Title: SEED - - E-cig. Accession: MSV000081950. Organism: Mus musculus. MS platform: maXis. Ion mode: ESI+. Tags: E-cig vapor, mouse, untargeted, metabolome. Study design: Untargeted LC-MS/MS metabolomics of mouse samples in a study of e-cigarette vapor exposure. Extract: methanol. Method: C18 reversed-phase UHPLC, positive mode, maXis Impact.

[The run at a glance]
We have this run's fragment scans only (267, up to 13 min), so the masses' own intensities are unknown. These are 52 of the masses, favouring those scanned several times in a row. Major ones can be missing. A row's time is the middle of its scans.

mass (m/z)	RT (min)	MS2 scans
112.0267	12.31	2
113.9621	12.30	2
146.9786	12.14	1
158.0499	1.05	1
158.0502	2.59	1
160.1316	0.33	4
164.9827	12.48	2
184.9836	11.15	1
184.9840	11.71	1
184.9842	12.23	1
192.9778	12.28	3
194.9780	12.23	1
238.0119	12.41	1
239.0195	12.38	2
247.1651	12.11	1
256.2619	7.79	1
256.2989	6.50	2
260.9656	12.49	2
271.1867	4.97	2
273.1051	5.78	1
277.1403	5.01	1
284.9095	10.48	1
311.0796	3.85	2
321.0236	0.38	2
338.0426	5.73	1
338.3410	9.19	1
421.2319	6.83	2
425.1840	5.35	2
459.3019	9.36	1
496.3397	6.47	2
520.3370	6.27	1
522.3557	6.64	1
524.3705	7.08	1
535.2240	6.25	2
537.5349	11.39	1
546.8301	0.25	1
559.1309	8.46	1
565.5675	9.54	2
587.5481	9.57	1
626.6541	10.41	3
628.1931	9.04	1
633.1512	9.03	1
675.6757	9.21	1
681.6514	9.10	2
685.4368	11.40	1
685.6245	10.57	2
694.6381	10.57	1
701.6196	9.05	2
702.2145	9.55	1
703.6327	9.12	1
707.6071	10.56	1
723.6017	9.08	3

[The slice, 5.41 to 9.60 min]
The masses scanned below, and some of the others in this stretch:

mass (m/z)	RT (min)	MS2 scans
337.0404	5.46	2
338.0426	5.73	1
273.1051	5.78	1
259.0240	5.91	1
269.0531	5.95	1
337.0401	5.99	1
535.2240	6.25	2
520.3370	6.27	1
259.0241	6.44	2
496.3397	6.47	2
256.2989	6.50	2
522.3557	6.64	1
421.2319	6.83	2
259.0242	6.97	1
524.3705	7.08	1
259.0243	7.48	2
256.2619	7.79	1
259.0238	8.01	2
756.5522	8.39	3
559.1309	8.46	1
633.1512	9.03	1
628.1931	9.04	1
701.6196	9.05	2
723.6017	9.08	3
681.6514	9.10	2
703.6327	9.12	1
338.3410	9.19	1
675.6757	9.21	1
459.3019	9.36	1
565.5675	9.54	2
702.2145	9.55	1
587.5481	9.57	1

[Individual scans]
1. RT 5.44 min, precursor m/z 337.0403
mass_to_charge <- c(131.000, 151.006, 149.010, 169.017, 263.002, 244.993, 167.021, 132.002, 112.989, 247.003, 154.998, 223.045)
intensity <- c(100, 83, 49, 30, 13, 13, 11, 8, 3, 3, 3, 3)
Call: Reads as metal adduct ion.

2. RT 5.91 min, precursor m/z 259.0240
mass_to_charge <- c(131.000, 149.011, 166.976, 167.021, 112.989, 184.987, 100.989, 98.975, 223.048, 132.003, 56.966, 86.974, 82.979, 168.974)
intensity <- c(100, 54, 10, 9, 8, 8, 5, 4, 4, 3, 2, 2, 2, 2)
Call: Reads as metal adduct ion.

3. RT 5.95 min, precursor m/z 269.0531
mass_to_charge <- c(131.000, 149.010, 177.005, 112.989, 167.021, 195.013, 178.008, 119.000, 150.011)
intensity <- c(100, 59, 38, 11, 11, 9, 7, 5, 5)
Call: Reads as metal adduct ion.

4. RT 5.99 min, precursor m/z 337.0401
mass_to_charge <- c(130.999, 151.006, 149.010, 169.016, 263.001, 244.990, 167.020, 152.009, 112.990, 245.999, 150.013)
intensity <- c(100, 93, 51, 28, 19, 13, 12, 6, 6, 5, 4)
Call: Reads as metal adduct ion.

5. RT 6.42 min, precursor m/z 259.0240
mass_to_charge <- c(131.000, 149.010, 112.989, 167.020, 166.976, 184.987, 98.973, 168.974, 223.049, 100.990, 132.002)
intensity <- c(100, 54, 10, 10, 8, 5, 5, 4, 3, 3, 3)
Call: Reads as metal adduct ion.

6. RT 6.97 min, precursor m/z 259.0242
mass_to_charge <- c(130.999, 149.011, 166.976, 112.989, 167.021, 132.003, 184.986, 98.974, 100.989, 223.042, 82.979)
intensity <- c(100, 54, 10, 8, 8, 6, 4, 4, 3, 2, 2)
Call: Reads as metal adduct ion.

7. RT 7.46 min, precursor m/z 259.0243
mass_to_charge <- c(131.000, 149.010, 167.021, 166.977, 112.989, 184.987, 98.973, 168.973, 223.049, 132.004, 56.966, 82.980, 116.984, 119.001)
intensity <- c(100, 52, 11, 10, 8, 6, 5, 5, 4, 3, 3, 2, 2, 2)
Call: Reads as metal adduct ion.

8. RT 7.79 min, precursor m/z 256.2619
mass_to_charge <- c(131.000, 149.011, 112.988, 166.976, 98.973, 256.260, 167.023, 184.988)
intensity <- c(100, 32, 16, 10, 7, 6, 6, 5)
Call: Composition C16H34NO+; not identified further. A better scan would help confirm this. Some main peaks are unassigned, so the spectrum may be mixed.

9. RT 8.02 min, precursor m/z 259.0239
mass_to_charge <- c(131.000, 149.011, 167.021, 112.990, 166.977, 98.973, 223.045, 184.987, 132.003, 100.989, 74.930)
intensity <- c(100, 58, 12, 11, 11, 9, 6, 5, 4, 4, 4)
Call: Reads as metal adduct ion.

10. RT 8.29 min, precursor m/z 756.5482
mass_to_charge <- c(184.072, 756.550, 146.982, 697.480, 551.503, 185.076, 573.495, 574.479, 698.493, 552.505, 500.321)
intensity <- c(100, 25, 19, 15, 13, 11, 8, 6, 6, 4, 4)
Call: Likely formula C42H78NO8P ([M+H]+, ion C42H79NO8P+). Likely class: Glycerophospholipids.
Peak formulas, by exact mass: m/z 146.982 C4H4O4P+; m/z 184.072 C5H15NO4P+; m/z 551.503 C35H67O4+; m/z 574.479 C36H64NO4+; m/z 697.480 C39H70O8P+; m/z 756.550 C42H79NO8P+ precursor

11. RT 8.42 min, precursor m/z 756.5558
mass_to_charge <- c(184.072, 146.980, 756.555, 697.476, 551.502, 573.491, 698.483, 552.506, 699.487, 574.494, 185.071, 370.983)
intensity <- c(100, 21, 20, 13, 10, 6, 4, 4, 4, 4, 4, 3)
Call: Likely formula C42H78NO8P ([M+H]+, ion C42H79NO8P+). Likely class: Glycerophospholipids.
Peak formulas, by exact mass: m/z 551.502 C35H67O4+; m/z 697.476 C39H70O8P+

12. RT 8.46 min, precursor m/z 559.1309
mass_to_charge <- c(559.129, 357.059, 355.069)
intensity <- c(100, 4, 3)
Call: Reads as siloxane background ion. A better scan would help confirm this.

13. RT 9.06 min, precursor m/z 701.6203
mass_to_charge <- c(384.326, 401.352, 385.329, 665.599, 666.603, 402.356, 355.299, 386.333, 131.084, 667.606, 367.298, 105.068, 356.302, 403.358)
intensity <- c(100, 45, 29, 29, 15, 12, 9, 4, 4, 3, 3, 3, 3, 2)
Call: Best ion formula, uncertain: C44H81N2O4+.
Structure candidates for C44H80N2O4 [M+H]+, most likely first: 0.28 CCCCCCC(O)CCCCCCCCCCC(=O)NCc1cccc(CNC(=O)CCCCCCCCCCC(O)CCCCCC)c1; 0.17 CCCCCCC(O)CCCCCCCCCCC(=O)NCc1ccc(CNC(=O)CCCCCCCCCCC(O)CCCCCC)cc1; 0.03 CCCCCCCC(O)CCCCCCCCCC(=O)NCc1cccc(CNC(=O)CCCCCCCCCC(O)CCCCCCC)c1; 0.52 not listed
Peak formulas, by exact mass: m/z 355.299 C25H39O+; m/z 384.326 C26H42NO+; m/z 401.352 C26H45N2O+

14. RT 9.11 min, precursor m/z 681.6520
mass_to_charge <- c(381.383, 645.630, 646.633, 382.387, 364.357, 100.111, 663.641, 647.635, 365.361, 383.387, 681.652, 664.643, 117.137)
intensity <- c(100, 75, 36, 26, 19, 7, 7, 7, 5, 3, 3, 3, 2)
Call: [M+H]+ of C42H84N2O4; a weak lead is CCCCCCC(O)CCCCCCCCCCC(=O)NCCCCCCNC(=O)CCCCCCCCCCC(O)CCCCCC or something close to it.
Peak formulas, by exact mass: m/z 100.111 C6H14N+; m/z 364.357 C24H46NO+; m/z 381.383 C24H49N2O+

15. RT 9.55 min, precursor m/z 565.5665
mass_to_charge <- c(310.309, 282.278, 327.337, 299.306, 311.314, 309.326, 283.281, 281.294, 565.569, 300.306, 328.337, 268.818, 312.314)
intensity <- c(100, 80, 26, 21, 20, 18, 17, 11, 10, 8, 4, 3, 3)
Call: [M+H]+ of C36H72N2O2; a weak lead is N-[2-(hexadecanoylamino)ethyl]octadecanamide, CCCCCCCCCCCCCCCCCC(=O)NCCNC(=O)CCCCCCCCCCCCCCC or something close to it. A better scan would help confirm this.
Peak formulas, by exact mass: m/z 281.294 C18H37N2+; m/z 282.278 C18H36NO+; m/z 309.326 C20H41N2+; m/z 310.309 C20H40NO+; m/z 327.337 C20H43N2O+

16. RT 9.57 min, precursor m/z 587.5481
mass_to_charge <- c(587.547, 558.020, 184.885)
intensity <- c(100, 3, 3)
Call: Appears at about the same time as scan 15, and together they fit one molecule, C36H72N2O2, as [M+H]+ there and [M+Na]+ here. The ion is then C36H72N2NaO2+.

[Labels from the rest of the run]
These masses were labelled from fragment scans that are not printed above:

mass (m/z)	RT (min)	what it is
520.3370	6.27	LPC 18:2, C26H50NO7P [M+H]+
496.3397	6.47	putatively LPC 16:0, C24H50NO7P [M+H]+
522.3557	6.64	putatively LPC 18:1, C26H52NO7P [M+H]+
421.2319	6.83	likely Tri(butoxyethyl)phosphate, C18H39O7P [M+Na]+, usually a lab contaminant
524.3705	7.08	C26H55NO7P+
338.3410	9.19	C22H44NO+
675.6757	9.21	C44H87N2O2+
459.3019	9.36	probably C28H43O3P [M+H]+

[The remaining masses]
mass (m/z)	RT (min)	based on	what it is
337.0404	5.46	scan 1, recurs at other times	probably a metal adduct ion (perhaps background, or a peak's tail)
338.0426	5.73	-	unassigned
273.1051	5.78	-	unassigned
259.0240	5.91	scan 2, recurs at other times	probably a metal adduct ion (perhaps background, or a peak's tail)
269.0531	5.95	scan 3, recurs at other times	probably a metal adduct ion (perhaps background, or a peak's tail)
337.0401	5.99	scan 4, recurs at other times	probably a metal adduct ion (perhaps background, or a peak's tail)
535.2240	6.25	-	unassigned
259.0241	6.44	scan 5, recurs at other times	probably a metal adduct ion (perhaps background, or a peak's tail)
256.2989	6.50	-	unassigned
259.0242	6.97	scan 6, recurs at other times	probably a metal adduct ion (perhaps background, or a peak's tail)
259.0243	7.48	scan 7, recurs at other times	probably a metal adduct ion (perhaps background, or a peak's tail)
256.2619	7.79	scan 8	probably C16H34NO+ (the spectrum may be mixed)
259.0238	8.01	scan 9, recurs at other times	probably a metal adduct ion (perhaps background, or a peak's tail)
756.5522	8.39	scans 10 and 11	probably C42H78NO8P [M+H]+
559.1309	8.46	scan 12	probably a siloxane background ion
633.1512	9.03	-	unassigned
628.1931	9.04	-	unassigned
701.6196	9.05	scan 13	tentatively C44H81N2O4+
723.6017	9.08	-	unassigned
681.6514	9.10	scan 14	tentatively CCCCCCC(O)CCCCCCCCCCC(=O)NCCCCCCNC(=O)CCCCCCCCCCC(O)CCCCCC or an isomer, C42H84N2O4 [M+H]+, usually a lab contaminant
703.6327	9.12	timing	probably [M+Na]+ of the molecule that gives 681.6514 (C42H84N2O4), usually a lab contaminant
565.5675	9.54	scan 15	tentatively N-[2-(hexadecanoylamino)ethyl]octadecanamide or an isomer, C36H72N2O2 [M+H]+, usually a lab contaminant
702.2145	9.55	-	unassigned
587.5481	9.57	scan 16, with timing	probably [M+Na]+ of the molecule that gives 565.5675 (tentatively N-[2-(hexadecanoylamino)ethyl]octadecanamide or an isomer), usually a lab contaminant

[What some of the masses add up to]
- At 9.10 min, 2 masses probably come from one molecule, tentatively CCCCCCC(O)CCCCCCCCCCC(=O)NCCCCCCNC(=O)CCCCCCCCCCC(O)CCCCCC or an isomer (C42H84N2O4), usually a lab contaminant: 681.6514 [M+H]+ and 703.6327 [M+Na]+.
- At 9.54 min, 2 masses probably come from one molecule, tentatively N-[2-(hexadecanoylamino)ethyl]octadecanamide or an isomer (C36H72N2O2), usually a lab contaminant: 565.5675 [M+H]+ and 587.5481 [M+Na]+.